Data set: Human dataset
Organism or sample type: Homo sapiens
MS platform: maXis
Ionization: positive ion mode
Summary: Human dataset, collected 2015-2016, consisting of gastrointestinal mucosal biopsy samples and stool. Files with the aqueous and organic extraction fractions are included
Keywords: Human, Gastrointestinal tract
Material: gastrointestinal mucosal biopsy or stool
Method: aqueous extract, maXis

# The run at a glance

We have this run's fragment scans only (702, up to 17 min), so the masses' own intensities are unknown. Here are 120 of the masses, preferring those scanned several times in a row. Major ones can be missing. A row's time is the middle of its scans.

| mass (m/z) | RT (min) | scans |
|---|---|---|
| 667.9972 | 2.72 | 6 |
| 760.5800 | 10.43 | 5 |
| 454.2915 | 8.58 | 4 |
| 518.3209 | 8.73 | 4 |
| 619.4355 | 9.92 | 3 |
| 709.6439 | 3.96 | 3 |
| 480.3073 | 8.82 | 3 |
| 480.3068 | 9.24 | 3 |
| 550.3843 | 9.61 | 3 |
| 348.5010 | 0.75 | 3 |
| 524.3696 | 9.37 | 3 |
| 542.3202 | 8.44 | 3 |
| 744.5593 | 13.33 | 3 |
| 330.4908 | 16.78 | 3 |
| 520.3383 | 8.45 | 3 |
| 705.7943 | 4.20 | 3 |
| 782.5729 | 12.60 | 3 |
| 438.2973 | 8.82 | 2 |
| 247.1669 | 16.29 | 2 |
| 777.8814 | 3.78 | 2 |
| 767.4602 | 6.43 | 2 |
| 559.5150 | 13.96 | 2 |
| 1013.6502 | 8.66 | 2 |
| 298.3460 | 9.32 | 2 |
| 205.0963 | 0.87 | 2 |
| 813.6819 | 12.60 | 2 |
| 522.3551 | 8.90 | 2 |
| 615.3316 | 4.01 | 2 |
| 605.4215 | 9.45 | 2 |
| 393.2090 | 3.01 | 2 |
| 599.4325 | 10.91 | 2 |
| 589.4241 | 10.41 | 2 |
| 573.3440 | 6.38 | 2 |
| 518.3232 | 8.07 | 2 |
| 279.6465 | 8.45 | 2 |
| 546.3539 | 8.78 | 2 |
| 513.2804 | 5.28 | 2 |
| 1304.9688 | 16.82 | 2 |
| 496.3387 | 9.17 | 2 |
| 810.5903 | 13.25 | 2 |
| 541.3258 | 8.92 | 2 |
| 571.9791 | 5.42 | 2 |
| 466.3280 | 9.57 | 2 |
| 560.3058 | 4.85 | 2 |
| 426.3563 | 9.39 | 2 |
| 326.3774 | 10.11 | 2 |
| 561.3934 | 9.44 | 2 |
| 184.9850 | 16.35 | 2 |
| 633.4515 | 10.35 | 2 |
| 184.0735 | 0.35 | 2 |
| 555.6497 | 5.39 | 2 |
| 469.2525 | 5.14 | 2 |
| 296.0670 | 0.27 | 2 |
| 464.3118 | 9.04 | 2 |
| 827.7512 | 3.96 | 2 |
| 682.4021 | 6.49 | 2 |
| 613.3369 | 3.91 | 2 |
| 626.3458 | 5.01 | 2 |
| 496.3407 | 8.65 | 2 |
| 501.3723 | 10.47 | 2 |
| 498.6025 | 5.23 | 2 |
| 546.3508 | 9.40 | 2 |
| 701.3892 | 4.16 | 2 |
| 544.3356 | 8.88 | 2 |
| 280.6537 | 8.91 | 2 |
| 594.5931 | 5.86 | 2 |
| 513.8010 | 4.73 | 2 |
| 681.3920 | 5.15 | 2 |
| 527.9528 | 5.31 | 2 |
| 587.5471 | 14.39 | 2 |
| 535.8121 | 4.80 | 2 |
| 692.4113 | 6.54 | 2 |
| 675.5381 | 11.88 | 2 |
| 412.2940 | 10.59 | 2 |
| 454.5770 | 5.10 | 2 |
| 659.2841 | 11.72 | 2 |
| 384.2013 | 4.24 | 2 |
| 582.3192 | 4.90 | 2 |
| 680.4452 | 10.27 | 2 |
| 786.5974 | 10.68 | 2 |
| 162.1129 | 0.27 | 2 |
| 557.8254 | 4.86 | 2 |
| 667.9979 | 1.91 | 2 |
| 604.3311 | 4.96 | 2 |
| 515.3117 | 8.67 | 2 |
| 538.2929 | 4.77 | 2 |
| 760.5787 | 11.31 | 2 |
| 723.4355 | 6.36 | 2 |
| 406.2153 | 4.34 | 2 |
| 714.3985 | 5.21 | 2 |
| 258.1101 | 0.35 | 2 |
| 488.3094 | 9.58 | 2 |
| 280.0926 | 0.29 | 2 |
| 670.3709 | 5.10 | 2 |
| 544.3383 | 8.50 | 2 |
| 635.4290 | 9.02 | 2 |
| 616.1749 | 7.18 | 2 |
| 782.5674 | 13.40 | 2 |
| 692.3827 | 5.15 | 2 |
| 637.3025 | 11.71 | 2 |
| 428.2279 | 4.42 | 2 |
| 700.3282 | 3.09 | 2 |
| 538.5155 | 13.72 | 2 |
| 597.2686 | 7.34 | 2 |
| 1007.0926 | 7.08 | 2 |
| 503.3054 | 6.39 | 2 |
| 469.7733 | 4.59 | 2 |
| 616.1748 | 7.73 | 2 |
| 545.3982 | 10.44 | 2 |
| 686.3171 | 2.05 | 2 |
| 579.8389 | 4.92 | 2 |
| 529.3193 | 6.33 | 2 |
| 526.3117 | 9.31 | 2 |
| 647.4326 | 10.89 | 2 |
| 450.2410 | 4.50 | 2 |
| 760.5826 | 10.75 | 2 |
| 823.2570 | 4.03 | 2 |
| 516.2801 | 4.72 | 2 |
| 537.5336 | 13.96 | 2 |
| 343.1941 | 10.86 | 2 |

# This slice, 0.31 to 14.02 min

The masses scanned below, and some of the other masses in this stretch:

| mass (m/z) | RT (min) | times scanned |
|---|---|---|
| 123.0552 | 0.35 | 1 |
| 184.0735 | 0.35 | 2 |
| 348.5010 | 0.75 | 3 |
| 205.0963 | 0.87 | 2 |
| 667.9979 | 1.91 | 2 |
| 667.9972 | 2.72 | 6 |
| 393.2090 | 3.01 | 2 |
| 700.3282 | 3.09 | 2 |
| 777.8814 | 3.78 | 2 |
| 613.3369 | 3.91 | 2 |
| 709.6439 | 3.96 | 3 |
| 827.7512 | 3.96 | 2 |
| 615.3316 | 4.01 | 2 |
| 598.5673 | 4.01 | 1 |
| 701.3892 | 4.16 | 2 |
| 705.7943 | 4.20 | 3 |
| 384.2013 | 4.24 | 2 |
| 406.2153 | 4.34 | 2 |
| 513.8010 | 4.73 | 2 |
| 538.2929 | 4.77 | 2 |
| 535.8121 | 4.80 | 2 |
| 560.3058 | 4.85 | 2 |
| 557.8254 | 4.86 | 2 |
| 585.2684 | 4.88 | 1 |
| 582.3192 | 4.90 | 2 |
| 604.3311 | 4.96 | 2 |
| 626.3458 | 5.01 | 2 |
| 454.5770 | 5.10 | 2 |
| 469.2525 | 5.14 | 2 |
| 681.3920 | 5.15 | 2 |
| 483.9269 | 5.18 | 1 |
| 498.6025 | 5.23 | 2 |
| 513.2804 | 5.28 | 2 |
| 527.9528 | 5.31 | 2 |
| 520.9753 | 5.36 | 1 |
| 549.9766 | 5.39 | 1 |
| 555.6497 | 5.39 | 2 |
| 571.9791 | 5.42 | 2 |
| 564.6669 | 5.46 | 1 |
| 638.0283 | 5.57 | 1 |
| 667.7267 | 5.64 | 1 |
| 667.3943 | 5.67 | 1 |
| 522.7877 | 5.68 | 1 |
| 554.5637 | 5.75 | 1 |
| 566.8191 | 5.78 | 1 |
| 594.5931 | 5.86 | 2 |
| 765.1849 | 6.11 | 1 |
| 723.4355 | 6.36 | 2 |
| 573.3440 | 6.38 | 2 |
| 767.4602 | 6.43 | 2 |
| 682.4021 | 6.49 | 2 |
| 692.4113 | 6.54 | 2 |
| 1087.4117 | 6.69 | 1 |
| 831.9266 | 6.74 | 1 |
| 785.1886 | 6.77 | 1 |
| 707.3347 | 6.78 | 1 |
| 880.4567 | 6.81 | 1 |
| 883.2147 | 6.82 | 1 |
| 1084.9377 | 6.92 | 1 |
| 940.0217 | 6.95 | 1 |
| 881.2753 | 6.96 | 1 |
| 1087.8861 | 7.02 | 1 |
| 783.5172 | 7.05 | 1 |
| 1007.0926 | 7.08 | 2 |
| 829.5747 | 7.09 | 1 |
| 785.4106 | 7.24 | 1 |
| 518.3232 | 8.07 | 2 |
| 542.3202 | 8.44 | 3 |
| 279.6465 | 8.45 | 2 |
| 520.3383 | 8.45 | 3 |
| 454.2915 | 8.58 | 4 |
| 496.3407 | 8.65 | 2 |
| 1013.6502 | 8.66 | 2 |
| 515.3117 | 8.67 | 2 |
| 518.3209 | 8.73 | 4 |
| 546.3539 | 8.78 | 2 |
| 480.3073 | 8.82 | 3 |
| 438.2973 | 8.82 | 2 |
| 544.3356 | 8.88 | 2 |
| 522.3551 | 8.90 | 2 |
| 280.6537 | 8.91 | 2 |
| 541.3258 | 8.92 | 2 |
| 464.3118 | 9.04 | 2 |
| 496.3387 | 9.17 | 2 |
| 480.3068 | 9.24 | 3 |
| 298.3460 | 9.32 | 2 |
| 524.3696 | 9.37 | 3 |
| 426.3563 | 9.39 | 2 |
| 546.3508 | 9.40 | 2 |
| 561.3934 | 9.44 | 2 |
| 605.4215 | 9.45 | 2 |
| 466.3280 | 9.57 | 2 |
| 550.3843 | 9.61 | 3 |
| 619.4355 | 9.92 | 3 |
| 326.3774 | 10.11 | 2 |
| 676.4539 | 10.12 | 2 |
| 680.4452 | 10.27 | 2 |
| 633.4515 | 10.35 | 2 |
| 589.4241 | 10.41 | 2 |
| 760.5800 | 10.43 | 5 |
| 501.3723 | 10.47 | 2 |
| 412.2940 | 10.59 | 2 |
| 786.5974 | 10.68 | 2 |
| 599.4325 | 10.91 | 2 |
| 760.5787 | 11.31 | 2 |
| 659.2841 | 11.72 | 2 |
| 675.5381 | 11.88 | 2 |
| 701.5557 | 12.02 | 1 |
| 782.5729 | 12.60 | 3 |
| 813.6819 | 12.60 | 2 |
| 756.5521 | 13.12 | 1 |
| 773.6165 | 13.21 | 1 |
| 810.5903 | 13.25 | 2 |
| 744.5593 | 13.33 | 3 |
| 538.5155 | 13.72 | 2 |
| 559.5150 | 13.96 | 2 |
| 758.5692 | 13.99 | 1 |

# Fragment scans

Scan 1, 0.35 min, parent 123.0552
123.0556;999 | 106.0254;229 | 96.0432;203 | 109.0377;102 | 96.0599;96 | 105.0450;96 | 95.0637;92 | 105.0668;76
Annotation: C6H7N2O+; most likely C6H6N2O as [M+H]+. No structure assigned.

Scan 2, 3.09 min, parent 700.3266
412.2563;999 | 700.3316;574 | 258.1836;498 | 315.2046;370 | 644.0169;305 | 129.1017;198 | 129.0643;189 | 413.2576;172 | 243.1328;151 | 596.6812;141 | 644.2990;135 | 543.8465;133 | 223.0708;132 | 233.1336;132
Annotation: No formula scored well. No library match.

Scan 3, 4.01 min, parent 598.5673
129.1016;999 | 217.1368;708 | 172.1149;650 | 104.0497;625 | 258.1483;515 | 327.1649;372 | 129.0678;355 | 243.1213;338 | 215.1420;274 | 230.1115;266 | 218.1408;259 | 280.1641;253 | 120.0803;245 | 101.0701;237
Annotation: By mass alone: 120.0803 C8H10N+, 104.0497 C7H6N+, 101.0701 C4H9N2O+. Often a marker: 120.0803 (phenylalanine immonium); isomers are possible. No formula scored well. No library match.

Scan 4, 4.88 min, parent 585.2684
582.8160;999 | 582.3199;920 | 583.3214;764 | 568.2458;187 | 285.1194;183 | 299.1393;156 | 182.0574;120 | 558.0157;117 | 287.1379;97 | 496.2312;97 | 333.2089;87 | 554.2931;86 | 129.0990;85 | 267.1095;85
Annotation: Best ion formula, uncertain: C33H37N4O6+. Much of the strong signal is not assigned to this ion.

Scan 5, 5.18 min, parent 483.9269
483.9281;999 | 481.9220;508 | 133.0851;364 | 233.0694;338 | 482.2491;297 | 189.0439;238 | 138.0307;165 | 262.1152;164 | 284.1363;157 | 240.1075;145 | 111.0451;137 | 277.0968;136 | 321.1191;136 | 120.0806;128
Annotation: By mass alone: 120.0806 C8H10N+, 111.0451 C6H7O2+. Often a marker: 120.0806 (phenylalanine immonium); isomers are possible. No formula scored well. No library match.

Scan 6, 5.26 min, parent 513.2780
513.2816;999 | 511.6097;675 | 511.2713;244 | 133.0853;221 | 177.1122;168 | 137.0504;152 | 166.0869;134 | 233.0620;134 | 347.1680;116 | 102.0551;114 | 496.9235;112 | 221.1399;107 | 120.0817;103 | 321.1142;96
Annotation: By mass alone: 120.0817 C8H10N+, 102.0551 C4H8NO2+. Often a marker: 120.0817 (phenylalanine immonium); isomers are possible. No formula scored well. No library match.

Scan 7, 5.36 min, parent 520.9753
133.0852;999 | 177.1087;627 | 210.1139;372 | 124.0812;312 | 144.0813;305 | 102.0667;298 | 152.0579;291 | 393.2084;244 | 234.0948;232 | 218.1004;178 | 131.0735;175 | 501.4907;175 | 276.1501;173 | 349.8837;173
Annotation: By mass alone: 144.0813 C10H10N+. No formula scored well. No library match.

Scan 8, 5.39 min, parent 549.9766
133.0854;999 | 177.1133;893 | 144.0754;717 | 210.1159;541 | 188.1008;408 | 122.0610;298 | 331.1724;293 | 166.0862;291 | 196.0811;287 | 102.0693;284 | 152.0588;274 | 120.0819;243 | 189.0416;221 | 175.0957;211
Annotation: By mass alone: 144.0754 C5H10N3O2+, 122.0610 C7H8NO+. No formula scored well. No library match.

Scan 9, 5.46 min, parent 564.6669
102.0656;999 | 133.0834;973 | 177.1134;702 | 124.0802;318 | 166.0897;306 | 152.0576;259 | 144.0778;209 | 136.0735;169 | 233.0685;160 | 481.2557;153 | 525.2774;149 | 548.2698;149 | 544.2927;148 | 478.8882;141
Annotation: No formula scored well. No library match.

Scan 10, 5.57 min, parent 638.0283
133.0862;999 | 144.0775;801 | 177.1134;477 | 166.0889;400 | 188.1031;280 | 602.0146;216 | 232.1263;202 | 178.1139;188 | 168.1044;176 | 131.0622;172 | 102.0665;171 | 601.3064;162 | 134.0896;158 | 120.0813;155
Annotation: By mass alone: 120.0813 C8H10N+. Often a marker: 120.0813 (phenylalanine immonium); isomers are possible. No formula scored well. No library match.

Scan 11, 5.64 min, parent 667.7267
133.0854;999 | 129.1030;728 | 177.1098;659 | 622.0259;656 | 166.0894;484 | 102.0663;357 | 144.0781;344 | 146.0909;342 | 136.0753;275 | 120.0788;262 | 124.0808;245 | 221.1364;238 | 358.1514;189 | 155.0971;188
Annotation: By mass alone: 146.0909 C5H12N3O2+, 129.1030 C6H13N2O+. No formula scored well. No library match.

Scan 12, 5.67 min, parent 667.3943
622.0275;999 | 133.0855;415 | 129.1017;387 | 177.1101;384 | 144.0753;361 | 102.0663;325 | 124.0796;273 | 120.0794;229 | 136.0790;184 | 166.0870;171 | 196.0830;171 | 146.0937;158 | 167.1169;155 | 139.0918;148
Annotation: By mass alone: 144.0753 C5H10N3O2+. No formula scored well. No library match.

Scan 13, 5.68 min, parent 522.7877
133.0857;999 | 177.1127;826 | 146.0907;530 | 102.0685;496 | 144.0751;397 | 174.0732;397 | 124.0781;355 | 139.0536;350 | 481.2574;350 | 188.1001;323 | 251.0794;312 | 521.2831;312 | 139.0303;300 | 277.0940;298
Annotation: By mass alone: 146.0907 C5H12N3O2+, 144.0751 C5H10N3O2+. No formula scored well. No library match.

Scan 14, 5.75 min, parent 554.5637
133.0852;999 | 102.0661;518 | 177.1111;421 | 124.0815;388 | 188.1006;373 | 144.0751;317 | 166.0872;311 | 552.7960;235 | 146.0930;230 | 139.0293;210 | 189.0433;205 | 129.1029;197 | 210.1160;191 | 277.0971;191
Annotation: By mass alone: 144.0751 C5H10N3O2+, 129.1029 C6H13N2O+. No formula scored well. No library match.

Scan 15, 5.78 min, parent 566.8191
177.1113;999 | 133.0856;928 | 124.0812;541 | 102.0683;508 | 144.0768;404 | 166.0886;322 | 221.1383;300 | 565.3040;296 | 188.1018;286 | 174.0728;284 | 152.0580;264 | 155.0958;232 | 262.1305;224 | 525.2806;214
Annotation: No formula scored well. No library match.

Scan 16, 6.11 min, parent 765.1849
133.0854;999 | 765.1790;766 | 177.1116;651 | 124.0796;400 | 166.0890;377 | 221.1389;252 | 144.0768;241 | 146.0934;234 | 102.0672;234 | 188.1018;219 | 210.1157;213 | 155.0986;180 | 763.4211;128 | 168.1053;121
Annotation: No formula scored well. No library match.

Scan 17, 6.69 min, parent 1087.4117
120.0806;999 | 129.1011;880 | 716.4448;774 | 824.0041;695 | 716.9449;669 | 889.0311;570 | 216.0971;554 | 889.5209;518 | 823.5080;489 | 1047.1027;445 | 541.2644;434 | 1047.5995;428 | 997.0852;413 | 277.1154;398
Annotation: By mass alone: 120.0806 C8H10N+. Often a marker: 120.0806 (phenylalanine immonium); isomers are possible. No formula scored well. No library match.

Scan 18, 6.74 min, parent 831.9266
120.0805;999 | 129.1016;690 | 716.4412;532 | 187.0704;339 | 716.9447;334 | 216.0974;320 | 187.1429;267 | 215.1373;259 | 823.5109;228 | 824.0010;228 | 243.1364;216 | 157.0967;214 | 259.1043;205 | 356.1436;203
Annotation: By mass alone: 120.0805 C8H10N+. Often a marker: 120.0805 (phenylalanine immonium); isomers are possible. No formula scored well. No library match.

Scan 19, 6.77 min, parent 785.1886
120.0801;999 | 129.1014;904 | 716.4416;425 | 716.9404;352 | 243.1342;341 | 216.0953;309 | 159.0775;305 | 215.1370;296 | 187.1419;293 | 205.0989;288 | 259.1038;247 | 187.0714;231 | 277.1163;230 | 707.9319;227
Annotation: No formula scored well. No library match.

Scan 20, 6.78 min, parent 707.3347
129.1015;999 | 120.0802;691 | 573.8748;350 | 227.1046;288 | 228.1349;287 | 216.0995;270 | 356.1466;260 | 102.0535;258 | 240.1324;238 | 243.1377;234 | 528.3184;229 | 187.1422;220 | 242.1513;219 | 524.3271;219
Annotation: By mass alone: 120.0802 C8H10N+, 102.0535 C4H8NO2+. Often a marker: 120.0802 (phenylalanine immonium); isomers are possible. No formula scored well. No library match.

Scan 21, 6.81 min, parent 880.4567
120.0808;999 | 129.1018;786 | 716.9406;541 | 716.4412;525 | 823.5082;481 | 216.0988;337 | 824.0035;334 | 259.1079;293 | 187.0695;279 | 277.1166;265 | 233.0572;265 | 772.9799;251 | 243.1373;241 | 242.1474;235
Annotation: By mass alone: 120.0808 C8H10N+. Often a marker: 120.0808 (phenylalanine immonium); isomers are possible. No formula scored well. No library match.

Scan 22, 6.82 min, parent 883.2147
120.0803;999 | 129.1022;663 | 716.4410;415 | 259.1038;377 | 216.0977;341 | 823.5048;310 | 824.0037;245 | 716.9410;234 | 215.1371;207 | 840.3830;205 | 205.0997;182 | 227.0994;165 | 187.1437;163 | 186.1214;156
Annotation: By mass alone: 120.0803 C8H10N+. Often a marker: 120.0803 (phenylalanine immonium); isomers are possible. No formula scored well. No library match.

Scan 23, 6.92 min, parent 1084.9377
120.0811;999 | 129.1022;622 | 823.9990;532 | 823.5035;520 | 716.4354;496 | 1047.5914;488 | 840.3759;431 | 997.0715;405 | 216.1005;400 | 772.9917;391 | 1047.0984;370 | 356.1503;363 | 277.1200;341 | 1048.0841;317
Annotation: By mass alone: 120.0811 C8H10N+. Often a marker: 120.0811 (phenylalanine immonium); isomers are possible. No formula scored well. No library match.

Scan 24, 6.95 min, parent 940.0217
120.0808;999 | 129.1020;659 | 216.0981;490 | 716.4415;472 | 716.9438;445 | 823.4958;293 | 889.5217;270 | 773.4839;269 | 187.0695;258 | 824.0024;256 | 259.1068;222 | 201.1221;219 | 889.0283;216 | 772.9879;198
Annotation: By mass alone: 120.0808 C8H10N+. Often a marker: 120.0808 (phenylalanine immonium); isomers are possible. No formula scored well. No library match.

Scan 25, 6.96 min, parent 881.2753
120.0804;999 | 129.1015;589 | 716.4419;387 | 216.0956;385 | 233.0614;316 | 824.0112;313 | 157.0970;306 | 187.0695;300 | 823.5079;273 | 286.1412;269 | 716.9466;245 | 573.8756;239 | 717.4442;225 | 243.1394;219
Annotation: By mass alone: 120.0804 C8H10N+. Often a marker: 120.0804 (phenylalanine immonium); isomers are possible. No formula scored well. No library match.

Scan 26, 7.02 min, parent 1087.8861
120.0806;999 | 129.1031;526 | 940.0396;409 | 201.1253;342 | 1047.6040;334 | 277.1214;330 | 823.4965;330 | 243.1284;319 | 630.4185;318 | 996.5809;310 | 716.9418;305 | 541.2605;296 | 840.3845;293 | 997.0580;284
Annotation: By mass alone: 129.1031 C6H13N2O+, 120.0806 C8H10N+. Often a marker: 120.0806 (phenylalanine immonium); isomers are possible. No formula scored well. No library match.

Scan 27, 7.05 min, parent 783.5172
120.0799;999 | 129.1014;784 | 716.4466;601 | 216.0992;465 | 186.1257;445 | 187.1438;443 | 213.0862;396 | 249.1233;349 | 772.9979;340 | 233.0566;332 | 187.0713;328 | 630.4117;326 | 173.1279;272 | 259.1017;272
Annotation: No formula scored well. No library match.

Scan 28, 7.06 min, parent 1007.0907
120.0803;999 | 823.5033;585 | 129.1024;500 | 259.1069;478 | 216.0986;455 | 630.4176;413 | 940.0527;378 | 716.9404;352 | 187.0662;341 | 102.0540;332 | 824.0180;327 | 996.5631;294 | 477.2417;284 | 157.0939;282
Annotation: By mass alone: 120.0803 C8H10N+, 102.0540 C4H8NO2+. Often a marker: 120.0803 (phenylalanine immonium); isomers are possible. No formula scored well. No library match.

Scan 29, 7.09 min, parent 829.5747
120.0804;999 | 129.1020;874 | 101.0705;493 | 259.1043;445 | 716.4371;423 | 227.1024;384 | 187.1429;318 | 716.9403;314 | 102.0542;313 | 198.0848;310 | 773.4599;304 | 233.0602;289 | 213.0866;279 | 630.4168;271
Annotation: By mass alone: 120.0804 C8H10N+, 102.0542 C4H8NO2+, 101.0705 C4H9N2O+. Often a marker: 120.0804 (phenylalanine immonium); isomers are possible. No formula scored well. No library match.

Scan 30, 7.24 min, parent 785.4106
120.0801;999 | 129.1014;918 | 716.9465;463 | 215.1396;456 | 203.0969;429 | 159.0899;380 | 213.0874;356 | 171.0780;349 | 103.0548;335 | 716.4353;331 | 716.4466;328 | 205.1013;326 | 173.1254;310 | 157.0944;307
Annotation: By mass alone: 103.0548 C8H7+. No formula scored well. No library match.

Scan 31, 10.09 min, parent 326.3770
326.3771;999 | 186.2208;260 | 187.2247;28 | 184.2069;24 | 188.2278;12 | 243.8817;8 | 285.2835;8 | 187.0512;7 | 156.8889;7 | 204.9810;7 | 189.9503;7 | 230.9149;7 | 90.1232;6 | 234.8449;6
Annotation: Tentatively Didecyl-dimethylammonium, CCCCCCCCCC[N+](C)(C)CCCCCCCCCC or a related isomer (C22H48N, [M]+). Estimated probability 0.58.
Annotated peaks:
- 326.3771 = precursor
- 186.2208 = C12H28N+
- 184.2069 = C12H26N+

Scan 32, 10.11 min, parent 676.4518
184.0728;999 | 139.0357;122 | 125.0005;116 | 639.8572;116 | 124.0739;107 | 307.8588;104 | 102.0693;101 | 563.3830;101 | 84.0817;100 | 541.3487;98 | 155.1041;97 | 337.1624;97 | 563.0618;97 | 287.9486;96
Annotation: Best ion formula, uncertain: C35H67NO9P+. Estimated probability 0.78. Class: Glycerophospholipids.
Annotated peaks:
- 563.3830 = C33H56O5P+
- 541.3487 = C26H54O9P+
- 337.1624 = C18H25O6+
- 184.0728 = C5H15NO4P+
- 125.0005 = C2H6O4P+
- 84.0817 = C5H10N+

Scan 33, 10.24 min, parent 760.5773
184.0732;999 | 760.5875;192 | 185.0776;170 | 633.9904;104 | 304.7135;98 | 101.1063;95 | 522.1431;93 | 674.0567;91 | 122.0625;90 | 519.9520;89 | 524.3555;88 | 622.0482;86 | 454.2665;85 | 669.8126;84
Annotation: Tentatively the lipid PC 34:1 (C42H82NO8P, [M+H]+). A better scan would help confirm this. Estimated probability 0.66.
Annotated peaks:
- 760.5875 = precursor
- 184.0732 = C5H15NO4P+

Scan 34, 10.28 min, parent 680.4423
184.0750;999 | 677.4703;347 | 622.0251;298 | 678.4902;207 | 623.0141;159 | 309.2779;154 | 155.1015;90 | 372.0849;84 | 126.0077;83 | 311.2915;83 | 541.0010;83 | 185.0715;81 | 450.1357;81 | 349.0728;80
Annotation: Tentatively the lipid PS 28:0 (C34H66NO10P, [M+H]+). A better scan would help confirm this. Estimated probability 0.69.
Annotated peaks:
- 311.2915 = C20H39O2+
- 309.2779 = C20H37O2+
- 184.0750 = C12H10NO+

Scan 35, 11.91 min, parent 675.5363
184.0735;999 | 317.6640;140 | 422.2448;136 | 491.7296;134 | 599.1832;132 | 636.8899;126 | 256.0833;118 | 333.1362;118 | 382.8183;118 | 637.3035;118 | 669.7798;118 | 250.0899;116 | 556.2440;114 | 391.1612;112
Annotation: Best ion formula, uncertain: C37H76N2O6P+. A better scan would help confirm this. Much of the strong signal is not assigned to this ion.

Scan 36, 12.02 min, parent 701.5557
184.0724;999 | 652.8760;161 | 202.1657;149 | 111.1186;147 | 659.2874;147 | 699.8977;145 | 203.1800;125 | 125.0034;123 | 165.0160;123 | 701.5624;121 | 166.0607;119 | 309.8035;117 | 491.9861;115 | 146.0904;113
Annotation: sphingomyelin; SM 34:2;O2; C39H77N2O6P; [M+H]+.
Annotated peaks:
- 701.5624 = precursor
- 203.1800 = C15H23+
- 184.0724 = C5H15NO4P+

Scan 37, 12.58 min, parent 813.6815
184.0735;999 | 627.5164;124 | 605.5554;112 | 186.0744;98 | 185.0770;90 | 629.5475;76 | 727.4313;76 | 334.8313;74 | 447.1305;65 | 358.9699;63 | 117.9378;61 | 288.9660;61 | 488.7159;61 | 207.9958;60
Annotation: Likely the lipid SM 42:2;O2 (C47H93N2O6P, [M+H]+). Estimated probability 0.84.
Annotated peaks:
- 627.5164 = C36H72N2O4P+
- 184.0735 = C5H15NO4P+

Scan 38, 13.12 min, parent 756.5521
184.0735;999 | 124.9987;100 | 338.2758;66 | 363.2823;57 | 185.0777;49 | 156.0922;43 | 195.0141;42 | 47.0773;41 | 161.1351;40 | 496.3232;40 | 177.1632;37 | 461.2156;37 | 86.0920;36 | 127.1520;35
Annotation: PC 34:3, C42H78NO8P, [M+H]+; phosphatidylcholine by its class-specific fragments.
Annotated peaks:
- 184.0735 = C5H15NO4P+
- 124.9987 = C2H6O4P+

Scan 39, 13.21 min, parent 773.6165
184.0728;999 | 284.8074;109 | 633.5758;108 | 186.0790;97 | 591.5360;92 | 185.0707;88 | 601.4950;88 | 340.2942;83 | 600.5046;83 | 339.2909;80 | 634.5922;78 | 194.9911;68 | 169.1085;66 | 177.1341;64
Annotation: Best ion formula, uncertain: C43H86N2O7P+. Estimated probability 0.76.
Annotated peaks:
- 634.5922 = C37H81NO4P+
- 601.4950 = C35H70O5P+
- 184.0728 = C5H15NO4P+

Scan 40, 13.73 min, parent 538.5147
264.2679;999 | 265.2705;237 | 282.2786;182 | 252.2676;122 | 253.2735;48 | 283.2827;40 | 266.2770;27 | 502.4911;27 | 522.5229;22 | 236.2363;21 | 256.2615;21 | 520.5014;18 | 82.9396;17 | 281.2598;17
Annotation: Cer 18:1;O2/16:0, C34H67NO3, [M+H]+ (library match).
Annotated peaks:
- 282.2786 = C18H36NO+
- 264.2679 = C18H34N+
- 256.2615 = C16H34NO+
- 252.2676 = C17H34N+

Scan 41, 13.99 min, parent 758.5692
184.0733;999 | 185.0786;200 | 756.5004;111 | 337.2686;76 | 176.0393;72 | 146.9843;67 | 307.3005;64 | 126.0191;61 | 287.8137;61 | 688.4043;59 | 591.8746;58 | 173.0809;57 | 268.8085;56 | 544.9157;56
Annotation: [M+H]+ of PC 34:2, C42H80NO8P. Estimated probability 1.00.
Annotated peaks:
- 307.3005 = C21H39O+
- 184.0733 = C5H15NO4P+
- 173.0809 = C8H13O4+
- 146.9843 = C4H4O4P+
- 126.0191 = C5H4NO3+

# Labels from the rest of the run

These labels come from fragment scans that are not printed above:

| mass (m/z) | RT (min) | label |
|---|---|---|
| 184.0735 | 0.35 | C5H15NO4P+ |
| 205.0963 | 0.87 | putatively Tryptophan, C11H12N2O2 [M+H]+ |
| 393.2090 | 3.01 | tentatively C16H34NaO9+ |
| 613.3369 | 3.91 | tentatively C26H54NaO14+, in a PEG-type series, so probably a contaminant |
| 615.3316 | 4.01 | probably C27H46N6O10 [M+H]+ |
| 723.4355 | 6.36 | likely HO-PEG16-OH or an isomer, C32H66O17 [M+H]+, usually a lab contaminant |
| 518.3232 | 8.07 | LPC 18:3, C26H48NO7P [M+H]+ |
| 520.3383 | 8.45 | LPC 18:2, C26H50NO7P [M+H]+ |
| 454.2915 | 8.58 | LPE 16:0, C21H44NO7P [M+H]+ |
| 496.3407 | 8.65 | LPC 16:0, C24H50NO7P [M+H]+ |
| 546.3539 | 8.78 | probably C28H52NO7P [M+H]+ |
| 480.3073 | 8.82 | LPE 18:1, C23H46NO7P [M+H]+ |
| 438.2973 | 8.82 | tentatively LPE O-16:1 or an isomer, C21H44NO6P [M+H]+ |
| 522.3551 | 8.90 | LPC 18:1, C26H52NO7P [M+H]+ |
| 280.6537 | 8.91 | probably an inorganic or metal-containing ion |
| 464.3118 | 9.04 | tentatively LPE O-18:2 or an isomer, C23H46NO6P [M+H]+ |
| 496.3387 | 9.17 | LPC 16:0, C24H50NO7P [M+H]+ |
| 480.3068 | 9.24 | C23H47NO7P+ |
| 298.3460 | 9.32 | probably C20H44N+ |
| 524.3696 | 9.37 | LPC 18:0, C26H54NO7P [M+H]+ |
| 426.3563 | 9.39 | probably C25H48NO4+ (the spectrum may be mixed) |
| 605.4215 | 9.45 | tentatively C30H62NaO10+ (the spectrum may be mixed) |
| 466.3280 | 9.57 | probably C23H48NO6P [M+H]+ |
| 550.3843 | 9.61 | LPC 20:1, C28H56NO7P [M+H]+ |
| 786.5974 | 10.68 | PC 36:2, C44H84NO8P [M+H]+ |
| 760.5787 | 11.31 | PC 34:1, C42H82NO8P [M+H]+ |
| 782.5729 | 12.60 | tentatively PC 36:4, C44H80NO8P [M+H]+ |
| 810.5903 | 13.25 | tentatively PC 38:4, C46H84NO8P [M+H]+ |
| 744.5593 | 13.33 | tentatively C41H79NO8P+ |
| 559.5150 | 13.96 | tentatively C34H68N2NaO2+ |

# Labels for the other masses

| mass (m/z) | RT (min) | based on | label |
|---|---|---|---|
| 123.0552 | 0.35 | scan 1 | probably C6H6N2O [M+H]+ |
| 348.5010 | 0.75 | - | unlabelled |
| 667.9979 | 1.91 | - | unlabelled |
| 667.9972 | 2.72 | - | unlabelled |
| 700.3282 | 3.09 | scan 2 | unlabelled |
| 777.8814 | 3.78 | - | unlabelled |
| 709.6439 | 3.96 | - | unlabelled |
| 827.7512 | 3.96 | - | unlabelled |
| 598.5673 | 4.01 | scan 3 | unlabelled |
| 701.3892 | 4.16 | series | likely a PEG-type polymer or detergent, in a series with steps of C2H4O |
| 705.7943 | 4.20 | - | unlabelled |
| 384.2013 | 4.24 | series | likely a PEG-type polymer or detergent, in a series with steps of C2H4O |
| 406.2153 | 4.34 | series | likely a PEG-type polymer or detergent, in a series with steps of C2H4O |
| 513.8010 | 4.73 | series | likely a PEG-type polymer or detergent, in a series with steps of C2H4O |
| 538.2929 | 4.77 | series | likely a PEG-type polymer or detergent, in a series with steps of C2H4O |
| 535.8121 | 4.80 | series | likely a PEG-type polymer or detergent, in a series with steps of C2H4O |
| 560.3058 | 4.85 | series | likely a PEG-type polymer or detergent, in a series with steps of C2H4O |
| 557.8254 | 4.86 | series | likely a PEG-type polymer or detergent, in a series with steps of C2H4O |
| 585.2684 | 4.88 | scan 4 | tentatively C33H37N4O6+ (the spectrum may be mixed) |
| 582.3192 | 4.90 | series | likely a PEG-type polymer or detergent, in a series with steps of C2H4O |
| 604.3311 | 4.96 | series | likely a PEG-type polymer or detergent, in a series with steps of C2H4O |
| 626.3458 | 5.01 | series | likely a PEG-type polymer or detergent, in a series with steps of C2H4O |
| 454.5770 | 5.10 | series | likely a PEG-type polymer or detergent, in a series with steps of C2H4O |
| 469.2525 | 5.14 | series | likely a PEG-type polymer or detergent, in a series with steps of C2H4O |
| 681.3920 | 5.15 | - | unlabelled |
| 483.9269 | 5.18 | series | likely a PEG-type polymer or detergent, in a series with steps of C2H4O |
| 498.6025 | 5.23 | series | likely a PEG-type polymer or detergent, in a series with steps of C2H4O |
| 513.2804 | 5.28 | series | likely a PEG-type polymer or detergent, in a series with steps of C2H4O |
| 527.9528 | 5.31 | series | likely a PEG-type polymer or detergent, in a series with steps of C2H4O |
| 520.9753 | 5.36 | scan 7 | unlabelled |
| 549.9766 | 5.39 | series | likely a PEG-type polymer or detergent, in a series with steps of C2H4O |
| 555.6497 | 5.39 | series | likely a PEG-type polymer or detergent, in a series with steps of C2H4O |
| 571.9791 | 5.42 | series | likely a PEG-type polymer or detergent, in a series with steps of C2H4O |
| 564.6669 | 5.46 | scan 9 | unlabelled |
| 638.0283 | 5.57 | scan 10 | unlabelled |
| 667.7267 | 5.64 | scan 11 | unlabelled |
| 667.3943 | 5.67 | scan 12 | unlabelled |
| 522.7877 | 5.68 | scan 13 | unlabelled |
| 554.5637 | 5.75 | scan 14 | unlabelled |
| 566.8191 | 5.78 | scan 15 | unlabelled |
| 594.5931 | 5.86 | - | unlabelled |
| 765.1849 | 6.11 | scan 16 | unlabelled |
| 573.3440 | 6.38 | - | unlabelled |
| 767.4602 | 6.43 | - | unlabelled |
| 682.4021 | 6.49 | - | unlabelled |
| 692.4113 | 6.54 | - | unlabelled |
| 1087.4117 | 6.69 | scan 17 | unlabelled |
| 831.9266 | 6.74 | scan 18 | unlabelled |
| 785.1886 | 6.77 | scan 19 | unlabelled |
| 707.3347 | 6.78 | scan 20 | unlabelled |
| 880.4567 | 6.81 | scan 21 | unlabelled |
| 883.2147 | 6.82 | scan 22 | unlabelled |
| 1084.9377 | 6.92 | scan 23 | unlabelled |
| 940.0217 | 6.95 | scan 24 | unlabelled |
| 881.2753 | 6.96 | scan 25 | unlabelled |
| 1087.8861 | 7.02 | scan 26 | unlabelled |
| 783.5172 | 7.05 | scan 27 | unlabelled |
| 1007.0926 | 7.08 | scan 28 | unlabelled |
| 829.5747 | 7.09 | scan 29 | unlabelled |
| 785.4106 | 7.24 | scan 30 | unlabelled |
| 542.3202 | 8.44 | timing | probably [M+Na]+ of the molecule that gives 520.3383 (LPC 18:2) |
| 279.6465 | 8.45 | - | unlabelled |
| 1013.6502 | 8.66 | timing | probably [2M+Na]+ of the molecule that gives 496.3407 (LPC 16:0) |
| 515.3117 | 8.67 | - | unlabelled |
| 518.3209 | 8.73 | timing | probably [M+Na]+ of the molecule that gives 496.3407 (LPC 16:0) |
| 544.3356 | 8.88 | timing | probably [M+Na]+ of the molecule that gives 522.3551 (LPC 18:1) |
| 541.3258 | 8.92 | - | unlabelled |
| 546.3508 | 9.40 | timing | probably [M+Na]+ of the molecule that gives 524.3696 (LPC 18:0) |
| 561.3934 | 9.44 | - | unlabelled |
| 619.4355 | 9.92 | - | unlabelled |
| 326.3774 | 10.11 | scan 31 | tentatively Didecyl-dimethylammonium or an isomer, C22H48N [M]+, usually a lab contaminant |
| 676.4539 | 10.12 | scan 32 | tentatively C35H67NO9P+ |
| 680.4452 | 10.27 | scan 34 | tentatively PS 28:0, C34H66NO10P [M+H]+ |
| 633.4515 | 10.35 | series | likely a PEG-type polymer or detergent, in a series with steps of C2H4O |
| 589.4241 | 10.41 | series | likely a PEG-type polymer or detergent, in a series with steps of C2H4O |
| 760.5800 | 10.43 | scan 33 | tentatively PC 34:1, C42H82NO8P [M+H]+ |
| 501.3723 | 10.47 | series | likely a PEG-type polymer or detergent, in a series with steps of C2H4O |
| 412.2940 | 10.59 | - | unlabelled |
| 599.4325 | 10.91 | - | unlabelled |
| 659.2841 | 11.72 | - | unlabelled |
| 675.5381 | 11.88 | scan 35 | tentatively C37H76N2O6P+ (the spectrum may be mixed) |
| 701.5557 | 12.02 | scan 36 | SM 34:2;O2, C39H77N2O6P [M+H]+ |
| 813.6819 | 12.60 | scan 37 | likely SM 42:2;O2, C47H93N2O6P [M+H]+ |
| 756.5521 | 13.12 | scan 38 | PC 34:3, C42H78NO8P [M+H]+ |
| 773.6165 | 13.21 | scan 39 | tentatively C43H86N2O7P+ |
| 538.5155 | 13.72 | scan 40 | putatively Cer 18:1;O2/16:0, C34H67NO3 [M+H]+ |
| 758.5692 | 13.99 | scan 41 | PC 34:2, C42H80NO8P [M+H]+ |

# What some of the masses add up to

- At 8.45 min, 2 masses probably come from one molecule, LPC 18:2 (C26H50NO7P): 520.3383 [M+H]+ and 542.3202 [M+Na]+.
- At 8.65 min, 3 masses probably come from one molecule, LPC 16:0 (C24H50NO7P): 496.3407 [M+H]+, 518.3209 [M+Na]+ and 1013.6502 [2M+Na]+.
- At 8.90 min, 2 masses probably come from one molecule, LPC 18:1 (C26H52NO7P): 522.3551 [M+H]+ and 544.3356 [M+Na]+.
- At 9.37 min, 2 masses probably come from one molecule, LPC 18:0 (C26H54NO7P): 524.3696 [M+H]+ and 546.3508 [M+Na]+.